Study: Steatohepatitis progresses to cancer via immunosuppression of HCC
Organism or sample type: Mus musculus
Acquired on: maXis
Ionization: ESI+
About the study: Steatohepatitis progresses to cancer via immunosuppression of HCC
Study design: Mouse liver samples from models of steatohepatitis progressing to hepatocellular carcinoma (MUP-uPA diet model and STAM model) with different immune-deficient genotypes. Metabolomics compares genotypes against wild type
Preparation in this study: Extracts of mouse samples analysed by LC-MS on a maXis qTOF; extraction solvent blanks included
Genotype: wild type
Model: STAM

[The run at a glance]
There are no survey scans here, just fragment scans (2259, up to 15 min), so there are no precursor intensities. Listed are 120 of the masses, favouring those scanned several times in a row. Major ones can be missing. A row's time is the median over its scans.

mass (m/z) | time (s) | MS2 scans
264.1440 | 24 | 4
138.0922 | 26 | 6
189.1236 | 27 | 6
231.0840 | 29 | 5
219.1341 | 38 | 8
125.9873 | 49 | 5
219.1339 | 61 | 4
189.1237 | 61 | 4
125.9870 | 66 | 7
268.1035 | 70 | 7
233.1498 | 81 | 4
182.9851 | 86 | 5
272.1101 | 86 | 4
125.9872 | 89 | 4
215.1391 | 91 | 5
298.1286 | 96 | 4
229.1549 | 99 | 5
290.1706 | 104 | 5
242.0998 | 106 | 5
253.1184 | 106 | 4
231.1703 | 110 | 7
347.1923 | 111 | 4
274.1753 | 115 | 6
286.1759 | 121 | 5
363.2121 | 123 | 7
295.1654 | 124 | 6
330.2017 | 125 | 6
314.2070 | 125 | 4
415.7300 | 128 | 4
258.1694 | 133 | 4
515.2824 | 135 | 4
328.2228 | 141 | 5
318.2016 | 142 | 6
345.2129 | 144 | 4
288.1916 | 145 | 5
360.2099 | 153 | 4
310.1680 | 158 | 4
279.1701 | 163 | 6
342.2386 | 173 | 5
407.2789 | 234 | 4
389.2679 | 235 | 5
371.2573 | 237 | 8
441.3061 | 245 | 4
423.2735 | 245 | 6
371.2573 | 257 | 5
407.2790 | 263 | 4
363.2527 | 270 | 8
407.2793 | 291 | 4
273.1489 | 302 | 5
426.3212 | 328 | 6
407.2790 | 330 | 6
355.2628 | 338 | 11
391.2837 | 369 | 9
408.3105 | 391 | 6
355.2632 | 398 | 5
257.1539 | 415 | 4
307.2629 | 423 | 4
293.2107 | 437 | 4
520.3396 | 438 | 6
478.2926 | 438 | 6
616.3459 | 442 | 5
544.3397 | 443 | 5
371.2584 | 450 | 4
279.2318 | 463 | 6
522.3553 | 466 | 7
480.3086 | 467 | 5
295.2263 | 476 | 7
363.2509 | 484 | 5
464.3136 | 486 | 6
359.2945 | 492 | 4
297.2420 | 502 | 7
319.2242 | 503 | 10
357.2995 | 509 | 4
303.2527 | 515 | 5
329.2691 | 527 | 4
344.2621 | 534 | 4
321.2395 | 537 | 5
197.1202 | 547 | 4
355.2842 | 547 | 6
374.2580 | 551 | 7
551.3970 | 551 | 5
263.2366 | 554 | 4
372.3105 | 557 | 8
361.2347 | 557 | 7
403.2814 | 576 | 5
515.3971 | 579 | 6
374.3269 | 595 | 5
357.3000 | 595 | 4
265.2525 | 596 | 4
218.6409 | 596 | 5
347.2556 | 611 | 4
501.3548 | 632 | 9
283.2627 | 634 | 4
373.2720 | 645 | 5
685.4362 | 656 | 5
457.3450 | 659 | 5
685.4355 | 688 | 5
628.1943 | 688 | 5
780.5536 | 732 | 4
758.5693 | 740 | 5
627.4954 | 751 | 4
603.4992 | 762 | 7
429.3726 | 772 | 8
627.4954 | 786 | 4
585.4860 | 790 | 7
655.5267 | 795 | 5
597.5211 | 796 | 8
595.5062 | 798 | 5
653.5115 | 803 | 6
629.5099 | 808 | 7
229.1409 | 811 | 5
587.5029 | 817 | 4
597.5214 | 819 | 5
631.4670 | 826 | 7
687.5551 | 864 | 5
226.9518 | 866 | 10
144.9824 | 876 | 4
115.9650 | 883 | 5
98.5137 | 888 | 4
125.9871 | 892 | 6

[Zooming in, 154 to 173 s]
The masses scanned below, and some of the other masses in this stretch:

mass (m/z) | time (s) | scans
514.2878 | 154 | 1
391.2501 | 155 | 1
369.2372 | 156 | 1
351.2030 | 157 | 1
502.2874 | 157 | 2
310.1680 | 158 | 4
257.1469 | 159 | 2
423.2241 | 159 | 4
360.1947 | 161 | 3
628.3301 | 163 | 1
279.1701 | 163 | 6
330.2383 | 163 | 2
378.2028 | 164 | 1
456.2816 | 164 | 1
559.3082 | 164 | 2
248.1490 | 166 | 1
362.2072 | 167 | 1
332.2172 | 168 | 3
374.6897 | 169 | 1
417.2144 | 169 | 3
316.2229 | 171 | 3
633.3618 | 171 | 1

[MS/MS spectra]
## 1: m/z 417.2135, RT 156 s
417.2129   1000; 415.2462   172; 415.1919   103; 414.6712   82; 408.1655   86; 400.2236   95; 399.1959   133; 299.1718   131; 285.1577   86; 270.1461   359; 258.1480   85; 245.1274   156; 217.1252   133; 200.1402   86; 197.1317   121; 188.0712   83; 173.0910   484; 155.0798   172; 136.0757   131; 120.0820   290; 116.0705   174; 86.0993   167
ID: Likely formula C21H28N4O5 ([M+H]+, ion C21H29N4O5+).

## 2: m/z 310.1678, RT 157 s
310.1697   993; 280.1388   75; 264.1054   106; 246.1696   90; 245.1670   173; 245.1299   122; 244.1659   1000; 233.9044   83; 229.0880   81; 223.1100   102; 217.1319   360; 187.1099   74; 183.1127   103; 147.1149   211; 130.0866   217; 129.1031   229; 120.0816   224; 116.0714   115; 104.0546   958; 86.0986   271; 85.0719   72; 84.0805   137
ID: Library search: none. No confident formula. By mass alone: 130.0866 C6H12NO2+, 129.1031 C6H13N2O+, 120.0816 C8H10N+, 116.0714 C5H10NO2+, 84.0805 C5H10N+.

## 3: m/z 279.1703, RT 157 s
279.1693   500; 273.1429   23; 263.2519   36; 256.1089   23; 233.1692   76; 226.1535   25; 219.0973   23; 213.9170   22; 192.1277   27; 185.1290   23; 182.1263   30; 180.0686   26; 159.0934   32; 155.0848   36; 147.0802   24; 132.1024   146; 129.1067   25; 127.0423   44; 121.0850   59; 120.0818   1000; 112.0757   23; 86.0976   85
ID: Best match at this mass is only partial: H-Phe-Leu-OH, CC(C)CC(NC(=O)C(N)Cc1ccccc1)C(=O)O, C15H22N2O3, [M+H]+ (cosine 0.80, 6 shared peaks). Formula candidates: C15H23N2O3+ 0.47. By mass alone: 132.1024 C6H14NO2+, 120.0818 C8H10N+.

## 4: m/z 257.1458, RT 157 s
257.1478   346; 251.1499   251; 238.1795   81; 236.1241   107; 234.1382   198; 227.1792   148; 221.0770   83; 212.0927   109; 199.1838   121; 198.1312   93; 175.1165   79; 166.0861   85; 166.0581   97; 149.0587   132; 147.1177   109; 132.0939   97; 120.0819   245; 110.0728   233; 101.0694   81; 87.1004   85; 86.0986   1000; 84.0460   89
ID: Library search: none. No confident formula. By mass alone: 120.0819 C8H10N+.

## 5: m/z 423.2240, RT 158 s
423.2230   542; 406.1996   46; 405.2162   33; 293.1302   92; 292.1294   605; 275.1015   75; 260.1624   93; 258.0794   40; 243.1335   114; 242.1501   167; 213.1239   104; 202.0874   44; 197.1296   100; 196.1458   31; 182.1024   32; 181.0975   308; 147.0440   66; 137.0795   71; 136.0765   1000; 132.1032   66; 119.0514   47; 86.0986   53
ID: Tentatively Tyr-Gln-Leu, CC(C)CC(NC(=O)C(CCC(N)=O)NC(=O)C(N)Cc1ccc(O)cc1)C(=O)O or a related isomer (C20H30N4O6, [M+H]+). Confidence 0.52. Likely class: Carboxylic acids and derivatives.
Chance of each structure for C20H30N4O6 [M+H]+: Tyr-Gln-Leu, CC(C)CC(NC(=O)C(CCC(N)=O)NC(=O)C(N)Cc1ccc(O)cc1)C(=O)O 0.34; Tyr-Gln-Ile, CCC(C)C(NC(=O)C(CCC(N)=O)NC(=O)C(N)Cc1ccc(O)cc1)C(=O)O 0.11; other 0.55
Fragment ions: m/z 132.1032 C6H14NO2+; m/z 136.0765 C8H10NO+; m/z 147.0440 C9H7O2+; m/z 181.0975 C9H13N2O2+; m/z 197.1296 C10H17N2O2+; m/z 202.0874 C12H12NO2+; m/z 213.1239 C10H17N2O3+; m/z 242.1501 C11H20N3O3+; m/z 260.1624 C11H22N3O4+; m/z 292.1294 C14H18N3O4+; m/z 406.1996 C20H28N3O6+ (loss of NH3); m/z 423.2230 C20H31N4O6+ (precursor)

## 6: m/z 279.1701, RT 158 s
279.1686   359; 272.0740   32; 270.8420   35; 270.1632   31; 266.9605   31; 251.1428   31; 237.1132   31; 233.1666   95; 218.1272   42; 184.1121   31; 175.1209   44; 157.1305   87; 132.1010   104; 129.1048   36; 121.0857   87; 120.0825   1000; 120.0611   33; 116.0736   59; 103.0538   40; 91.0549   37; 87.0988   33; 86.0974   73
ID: The ion is C15H23N2O3+. This scan alone may not settle the call. Some main peaks are unassigned, so the spectrum may be mixed.

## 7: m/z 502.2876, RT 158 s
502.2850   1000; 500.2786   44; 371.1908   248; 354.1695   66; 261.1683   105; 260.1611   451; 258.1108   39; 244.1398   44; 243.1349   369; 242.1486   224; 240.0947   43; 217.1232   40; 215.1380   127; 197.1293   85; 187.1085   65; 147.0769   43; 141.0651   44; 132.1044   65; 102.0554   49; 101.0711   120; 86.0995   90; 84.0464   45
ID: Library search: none. No confident formula. By mass alone: 147.0769 C5H11N2O3+, 102.0554 C4H8NO2+, 101.0711 C4H9N2O+.

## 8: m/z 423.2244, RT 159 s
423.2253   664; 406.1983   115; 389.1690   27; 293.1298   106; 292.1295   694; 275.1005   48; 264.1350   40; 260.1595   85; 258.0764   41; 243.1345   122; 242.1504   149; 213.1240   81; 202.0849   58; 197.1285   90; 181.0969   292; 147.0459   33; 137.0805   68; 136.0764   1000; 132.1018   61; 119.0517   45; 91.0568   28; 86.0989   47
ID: Tentatively Tyr-Gln-Leu, CC(C)CC(NC(=O)C(CCC(N)=O)NC(=O)C(N)Cc1ccc(O)cc1)C(=O)O or a related isomer (C20H30N4O6, [M+H]+). Confidence 0.52. Likely class: Carboxylic acids and derivatives.
Chance of each structure for C20H30N4O6 [M+H]+: Tyr-Gln-Leu, CC(C)CC(NC(=O)C(CCC(N)=O)NC(=O)C(N)Cc1ccc(O)cc1)C(=O)O 0.34; Tyr-Gln-Ile, CCC(C)C(NC(=O)C(CCC(N)=O)NC(=O)C(N)Cc1ccc(O)cc1)C(=O)O 0.11; other 0.55
Fragment ions: m/z 132.1018 C6H14NO2+; m/z 136.0764 C8H10NO+; m/z 181.0969 C9H13N2O2+; m/z 197.1285 C10H17N2O2+; m/z 213.1240 C10H17N2O3+; m/z 242.1504 C11H20N3O3+; m/z 243.1345 C11H19N2O4+; m/z 264.1350 C13H18N3O3+; m/z 275.1005 C9H15N4O6+; m/z 292.1295 C14H18N3O4+; m/z 406.1983 C20H28N3O6+ (loss of NH3); m/z 423.2253 C20H31N4O6+ (precursor)

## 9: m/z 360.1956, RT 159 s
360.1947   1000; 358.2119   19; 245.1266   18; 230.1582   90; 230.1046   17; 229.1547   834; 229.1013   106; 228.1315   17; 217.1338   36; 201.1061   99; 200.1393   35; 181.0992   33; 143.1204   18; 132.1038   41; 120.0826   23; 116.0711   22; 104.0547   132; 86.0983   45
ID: Likely formula C16H29N3O4S ([M+H]+, ion C16H30N3O4S+). Confidence 0.92.
Chance of each structure for C16H29N3O4S [M+H]+: Met-Pro-Ile, CCC(C)C(NC(=O)C1CCCN1C(=O)C(N)CCSC)C(=O)O 0.26; Met-Pro-Leu, CSCCC(N)C(=O)N1CCCC1C(=O)NC(CC(C)C)C(=O)O 0.21; other 0.53
Fragment ions: m/z 200.1393 C9H18N3O2+; m/z 201.1061 C9H17N2OS+; m/z 217.1338 C13H17N2O+; m/z 229.1013 C10H17N2O2S+; m/z 229.1547 C11H21N2O3+; m/z 360.1947 C16H30N3O4S+ (precursor)

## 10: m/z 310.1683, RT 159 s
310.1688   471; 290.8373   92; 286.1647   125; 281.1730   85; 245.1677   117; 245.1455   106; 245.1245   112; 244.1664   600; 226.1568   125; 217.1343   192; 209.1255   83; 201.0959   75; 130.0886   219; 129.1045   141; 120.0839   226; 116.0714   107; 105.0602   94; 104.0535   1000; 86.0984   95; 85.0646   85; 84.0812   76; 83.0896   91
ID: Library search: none. No confident formula. By mass alone: 116.0714 C5H10NO2+, 84.0812 C5H10N+.

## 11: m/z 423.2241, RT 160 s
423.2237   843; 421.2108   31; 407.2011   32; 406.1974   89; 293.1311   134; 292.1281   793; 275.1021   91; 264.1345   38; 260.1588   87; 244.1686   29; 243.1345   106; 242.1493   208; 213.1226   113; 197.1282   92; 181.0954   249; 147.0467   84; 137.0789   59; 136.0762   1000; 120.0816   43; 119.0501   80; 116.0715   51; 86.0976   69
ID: Tentatively Tyr-Gln-Leu, CC(C)CC(NC(=O)C(CCC(N)=O)NC(=O)C(N)Cc1ccc(O)cc1)C(=O)O or a related isomer (C20H30N4O6, [M+H]+). Confidence 0.52.
Chance of each structure for C20H30N4O6 [M+H]+: Tyr-Gln-Leu, CC(C)CC(NC(=O)C(CCC(N)=O)NC(=O)C(N)Cc1ccc(O)cc1)C(=O)O 0.34; Tyr-Gln-Ile, CCC(C)C(NC(=O)C(CCC(N)=O)NC(=O)C(N)Cc1ccc(O)cc1)C(=O)O 0.11; other 0.55
Fragment ions: m/z 86.0976 C5H12N+; m/z 116.0715 C5H10NO2+; m/z 119.0501 C8H7O+; m/z 120.0816 C8H10N+; m/z 136.0762 C8H10NO+; m/z 197.1282 C10H17N2O2+; m/z 243.1345 C11H19N2O4+; m/z 406.1974 C20H28N3O6+ (loss of NH3); m/z 423.2237 C20H31N4O6+ (precursor)

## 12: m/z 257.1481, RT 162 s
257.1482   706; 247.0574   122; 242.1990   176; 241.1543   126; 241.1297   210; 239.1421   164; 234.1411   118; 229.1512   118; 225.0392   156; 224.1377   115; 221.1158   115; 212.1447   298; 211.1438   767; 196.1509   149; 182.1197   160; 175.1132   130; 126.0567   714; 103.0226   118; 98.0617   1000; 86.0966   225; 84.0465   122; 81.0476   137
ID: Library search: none. No confident formula. Mass differences fit CH2O2 to 211.1438. By mass alone: 86.0966 C5H12N+.

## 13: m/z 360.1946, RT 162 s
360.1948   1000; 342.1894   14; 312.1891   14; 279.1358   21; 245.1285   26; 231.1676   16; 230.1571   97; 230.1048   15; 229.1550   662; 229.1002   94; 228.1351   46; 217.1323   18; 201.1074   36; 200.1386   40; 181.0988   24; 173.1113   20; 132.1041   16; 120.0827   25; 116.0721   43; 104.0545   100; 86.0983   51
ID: Tentative composition C16H30N3O4S+. This scan alone may not settle the call. Confidence 0.71.
Chance of each structure for C16H29N3O4S [M+H]+: Met-Pro-Ile, CCC(C)C(NC(=O)C1CCCN1C(=O)C(N)CCSC)C(=O)O 0.24; Met-Pro-Leu, CSCCC(N)C(=O)N1CCCC1C(=O)NC(CC(C)C)C(=O)O 0.06; other 0.70
Fragment ions: m/z 228.1351 C10H18N3O3+; m/z 229.1550 C11H21N2O3+; m/z 360.1948 C16H30N3O4S+ (precursor)

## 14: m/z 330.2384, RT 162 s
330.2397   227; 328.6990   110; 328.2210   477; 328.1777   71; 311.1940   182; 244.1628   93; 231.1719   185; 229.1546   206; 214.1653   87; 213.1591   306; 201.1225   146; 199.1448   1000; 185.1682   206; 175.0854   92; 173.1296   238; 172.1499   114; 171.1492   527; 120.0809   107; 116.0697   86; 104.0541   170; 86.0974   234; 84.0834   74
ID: Likely formula C16H31N3O4 ([M+H]+, ion C16H32N3O4+). This scan alone may not settle the call. Confidence 0.93.
Fragment ions: m/z 86.0974 C5H12N+; m/z 120.0809 C8H10N+; m/z 171.1492 C9H19N2O+; m/z 173.1296 C8H17N2O2+; m/z 199.1448 C10H19N2O2+; m/z 229.1546 C11H21N2O3+; m/z 231.1719 C11H23N2O3+ (loss of C5H9NO); m/z 330.2397 C16H32N3O4+ (precursor)

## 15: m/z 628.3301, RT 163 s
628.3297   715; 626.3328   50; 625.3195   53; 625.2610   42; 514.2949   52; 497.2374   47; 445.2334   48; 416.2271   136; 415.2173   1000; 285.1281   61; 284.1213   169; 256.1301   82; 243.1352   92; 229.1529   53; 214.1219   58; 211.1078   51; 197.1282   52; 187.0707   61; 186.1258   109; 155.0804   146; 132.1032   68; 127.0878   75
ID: Likely formula C27H45N7O10 ([M+H]+, ion C27H46N7O10+). Confidence 0.94.
Chance of each structure for C27H45N7O10 [M+H]+: CCC(C)C(NC(=O)C(CCC(=O)O)NC(=O)CNC(=O)C1CCCN1C(=O)C(NC(=O)C(N)CC(N)=O)C(C)C)C(=O)O (in silico) 0.08; CC(C)CC(NC(=O)C(CCC(=O)O)NC(=O)CNC(=O)C1CCCN1C(=O)C(NC(=O)C(N)CC(N)=O)C(C)C)C(=O)O (in silico) 0.03; other 0.89
Fragment ions: m/z 127.0878 C6H11N2O+; m/z 132.1032 C6H14NO2+; m/z 155.0804 C5H9N5O+•; m/z 211.1078 C10H15N2O3+; m/z 256.1301 C11H18N3O4+; m/z 284.1213 C7H18N5O7+; m/z 285.1281 C21H17O+; m/z 415.2173 C13H31N6O9+; m/z 497.2374 C21H33N6O8+; m/z 628.3297 C27H46N7O10+ (precursor)

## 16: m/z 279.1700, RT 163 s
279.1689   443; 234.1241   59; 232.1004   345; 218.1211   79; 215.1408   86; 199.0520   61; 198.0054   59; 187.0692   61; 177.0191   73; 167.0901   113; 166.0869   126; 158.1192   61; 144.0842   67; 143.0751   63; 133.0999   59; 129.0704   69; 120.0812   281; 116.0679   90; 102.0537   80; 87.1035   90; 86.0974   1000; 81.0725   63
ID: Likely formula C15H22N2O3 ([M+H]+, ion C15H23N2O3+). Confidence 0.84.
Chance of each structure for C15H22N2O3 [M+H]+: H-Leu-Phe-OH, CC(C)CC(N)C(=O)NC(Cc1ccccc1)C(=O)O 0.19; other 0.81
Fragment ions: m/z 86.0974 C5H12N+; m/z 120.0812 C8H10N+; m/z 129.0704 C10H9+; m/z 158.1192 C8H16NO2+; m/z 166.0869 C9H12NO2+; m/z 215.1408 C10H19N2O3+ (loss of C5H4); m/z 279.1689 C15H23N2O3+ (precursor)

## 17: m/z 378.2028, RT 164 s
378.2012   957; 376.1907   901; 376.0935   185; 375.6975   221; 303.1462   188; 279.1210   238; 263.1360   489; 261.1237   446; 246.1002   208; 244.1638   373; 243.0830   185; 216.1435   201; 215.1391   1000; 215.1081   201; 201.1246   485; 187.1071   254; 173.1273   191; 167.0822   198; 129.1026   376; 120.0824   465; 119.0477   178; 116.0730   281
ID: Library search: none. No confident formula. By mass alone: 167.0822 C8H11N2O2+, 129.1026 C6H13N2O+.

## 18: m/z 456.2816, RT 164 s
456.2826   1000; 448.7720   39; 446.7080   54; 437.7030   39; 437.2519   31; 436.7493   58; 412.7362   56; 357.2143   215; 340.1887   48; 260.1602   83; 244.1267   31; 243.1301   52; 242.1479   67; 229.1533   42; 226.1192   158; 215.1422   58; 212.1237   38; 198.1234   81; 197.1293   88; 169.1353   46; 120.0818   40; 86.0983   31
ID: Tentative composition C21H38N5O6+. Confidence 0.60.
Fragment ions: m/z 120.0818 C8H10N+; m/z 197.1293 C10H17N2O2+; m/z 215.1422 C13H17N3+•; m/z 226.1192 C10H16N3O3+; m/z 242.1479 C6H20N5O5+; m/z 243.1301 C6H19N4O6+; m/z 244.1267 C5H18N5O6+; m/z 340.1887 C16H26N3O5+; m/z 357.2143 C16H29N4O5+ (loss of C5H9NO); m/z 456.2826 C21H38N5O6+ (precursor)

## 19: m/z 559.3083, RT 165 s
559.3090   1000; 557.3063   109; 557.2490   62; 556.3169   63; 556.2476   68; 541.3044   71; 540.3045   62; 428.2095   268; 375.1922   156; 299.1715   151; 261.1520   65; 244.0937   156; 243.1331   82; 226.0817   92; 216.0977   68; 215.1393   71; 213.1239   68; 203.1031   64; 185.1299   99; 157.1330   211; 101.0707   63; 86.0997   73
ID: Likely formula C24H42N6O9 ([M+H]+, ion C24H43N6O9+). This scan alone may not settle the call. Confidence 0.75.
Fragment ions: m/z 101.0707 C4H9N2O+; m/z 185.1299 C9H17N2O2+; m/z 203.1031 C8H15N2O4+; m/z 213.1239 C10H17N2O3+; m/z 215.1393 C10H19N2O3+; m/z 216.0977 C6H12N6O3+•; m/z 226.0817 C7H10N6O3+•; m/z 243.1331 C9H17N5O3+•; m/z 244.0937 C9H14N3O5+; m/z 261.1520 C19H19N+•

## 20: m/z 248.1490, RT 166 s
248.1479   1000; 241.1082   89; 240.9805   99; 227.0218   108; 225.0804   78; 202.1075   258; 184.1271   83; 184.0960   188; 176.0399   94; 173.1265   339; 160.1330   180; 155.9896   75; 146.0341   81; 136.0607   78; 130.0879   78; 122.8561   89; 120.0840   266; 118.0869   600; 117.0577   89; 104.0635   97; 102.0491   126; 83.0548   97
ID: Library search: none. No confident formula. Mass differences fit C2H6O to 202.1075. By mass alone: 118.0869 C5H12NO2+.

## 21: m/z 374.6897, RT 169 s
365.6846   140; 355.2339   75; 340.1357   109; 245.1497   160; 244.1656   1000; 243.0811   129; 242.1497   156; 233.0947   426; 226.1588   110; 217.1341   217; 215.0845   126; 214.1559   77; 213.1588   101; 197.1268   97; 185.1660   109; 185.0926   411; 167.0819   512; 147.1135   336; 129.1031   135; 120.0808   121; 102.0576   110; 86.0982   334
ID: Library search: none. No confident formula. By mass alone: 147.1135 C6H15N2O2+, 129.1031 C6H13N2O+, 120.0808 C8H10N+.

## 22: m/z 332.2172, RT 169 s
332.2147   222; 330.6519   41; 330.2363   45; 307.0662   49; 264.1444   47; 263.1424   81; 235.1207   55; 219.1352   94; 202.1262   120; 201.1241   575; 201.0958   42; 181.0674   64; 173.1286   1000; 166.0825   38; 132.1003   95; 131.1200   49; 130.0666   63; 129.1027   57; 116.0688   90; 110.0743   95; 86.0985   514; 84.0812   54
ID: Tentative composition C15H30N3O5+. This scan alone may not settle the call. Confidence 0.82.
Chance of each structure for C15H29N3O5 [M+H]+: Ser-Leu-Leu, CC(C)CC(NC(=O)C(CC(C)C)NC(=O)C(N)CO)C(=O)O 0.13; Ser-Ile-Ile, CCC(C)C(NC(=O)C(NC(=O)C(N)CO)C(C)CC)C(=O)O 0.08; Ser-Ile-Leu, CCC(C)C(NC(=O)C(N)CO)C(=O)NC(CC(C)C)C(=O)O 0.07; Thr-Val-Leu, CC(C)CC(NC(=O)C(NC(=O)C(N)C(C)O)C(C)C)C(=O)O 0.06; Ser-Leu-Ile, CCC(C)C(NC(=O)C(CC(C)C)NC(=O)C(N)CO)C(=O)O 0.05; other 0.61
Fragment ions: m/z 84.0812 C5H10N+; m/z 129.1027 C6H13N2O+; m/z 130.0666 C9H8N+; m/z 173.1286 C8H17N2O2+; m/z 201.1241 C9H17N2O3+; m/z 219.1352 C9H19N2O4+

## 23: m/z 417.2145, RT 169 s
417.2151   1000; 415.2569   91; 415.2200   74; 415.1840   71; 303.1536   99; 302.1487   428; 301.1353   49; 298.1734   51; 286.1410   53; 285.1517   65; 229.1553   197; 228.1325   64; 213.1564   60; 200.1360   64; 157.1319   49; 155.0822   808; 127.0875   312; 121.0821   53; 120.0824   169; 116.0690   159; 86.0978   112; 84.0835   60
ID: Likely formula C21H28N4O5 ([M+H]+, ion C21H29N4O5+). This scan alone may not settle the call. Confidence 0.74.
Fragment ions: m/z 127.0875 C6H11N2O+; m/z 155.0822 C7H11N2O2+; m/z 229.1553 C11H21N2O3+; m/z 286.1410 C12H20N3O5+; m/z 301.1353 C20H17N2O+; m/z 417.2151 C21H29N4O5+ (precursor)

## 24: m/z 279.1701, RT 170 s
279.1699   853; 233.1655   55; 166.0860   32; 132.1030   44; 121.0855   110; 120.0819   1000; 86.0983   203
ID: Tentatively H-Phe-Leu-OH, CC(C)CC(NC(=O)C(N)Cc1ccccc1)C(=O)O or a related isomer (C15H22N2O3, [M+H]+). Confidence 0.55.
Fragment ions: m/z 120.0819 C8H10N+; m/z 132.1030 C6H14NO2+; m/z 233.1655 C14H21N2O+ (loss of CH2O2); m/z 279.1699 C15H23N2O3+ (precursor)

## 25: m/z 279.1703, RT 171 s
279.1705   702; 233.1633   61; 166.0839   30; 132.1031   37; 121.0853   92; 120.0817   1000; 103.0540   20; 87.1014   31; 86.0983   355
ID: Tentatively H-Ile-Phe, CCC(C)C(N)C(=O)NC(Cc1ccccc1)C(=O)O or a related isomer (C15H22N2O3, [M+H]+). This scan alone may not settle the call. Confidence 0.69.
Chance of each structure for C15H22N2O3 [M+H]+: H-Ile-Phe, CCC(C)C(N)C(=O)NC(Cc1ccccc1)C(=O)O 0.26; H-Leu-Phe-OH, CC(C)CC(N)C(=O)NC(Cc1ccccc1)C(=O)O 0.16; other 0.58
Fragment ions: m/z 120.0817 C8H10N+; m/z 279.1705 C15H23N2O3+ (precursor)

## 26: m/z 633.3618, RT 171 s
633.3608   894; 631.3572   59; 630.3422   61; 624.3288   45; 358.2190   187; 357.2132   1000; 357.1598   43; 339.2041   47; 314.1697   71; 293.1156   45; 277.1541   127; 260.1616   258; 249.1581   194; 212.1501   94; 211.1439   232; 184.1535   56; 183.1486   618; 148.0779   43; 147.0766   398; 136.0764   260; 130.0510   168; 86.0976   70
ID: Likely formula C31H48N6O8 ([M+H]+, ion C31H49N6O8+). Confidence 0.95.
Fragment ions: m/z 86.0976 C5H12N+; m/z 130.0510 C5H8NO3+; m/z 136.0764 C8H10NO+; m/z 147.0766 C5H11N2O3+; m/z 211.1439 C9H17N5O+•; m/z 260.1616 C11H22N3O4+; m/z 357.2132 C16H29N4O5+

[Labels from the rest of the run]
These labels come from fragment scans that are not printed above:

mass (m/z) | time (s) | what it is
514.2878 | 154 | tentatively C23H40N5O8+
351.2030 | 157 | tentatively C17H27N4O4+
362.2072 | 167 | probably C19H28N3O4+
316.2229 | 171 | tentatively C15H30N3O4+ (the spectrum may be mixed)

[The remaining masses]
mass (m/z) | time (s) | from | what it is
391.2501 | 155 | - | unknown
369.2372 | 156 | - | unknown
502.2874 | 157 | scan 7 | unknown
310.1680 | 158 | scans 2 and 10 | unknown
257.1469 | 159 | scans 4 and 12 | unknown
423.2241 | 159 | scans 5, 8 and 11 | tentatively Tyr-Gln-Leu or an isomer, C20H30N4O6 [M+H]+
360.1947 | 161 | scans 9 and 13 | probably C16H29N3O4S [M+H]+
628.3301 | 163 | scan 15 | probably C27H45N7O10 [M+H]+
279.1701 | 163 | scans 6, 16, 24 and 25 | tentatively H-Phe-Leu-OH or an isomer, C15H22N2O3 [M+H]+
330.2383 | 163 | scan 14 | probably C16H31N3O4 [M+H]+
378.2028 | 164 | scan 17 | unknown
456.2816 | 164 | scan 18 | tentatively C21H38N5O6+
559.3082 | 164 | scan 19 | probably C24H42N6O9 [M+H]+
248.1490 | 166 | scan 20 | unknown
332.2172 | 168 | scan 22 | tentatively C15H30N3O5+
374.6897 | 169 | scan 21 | unknown
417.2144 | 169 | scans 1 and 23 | probably C21H28N4O5 [M+H]+
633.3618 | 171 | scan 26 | probably C31H48N6O8 [M+H]+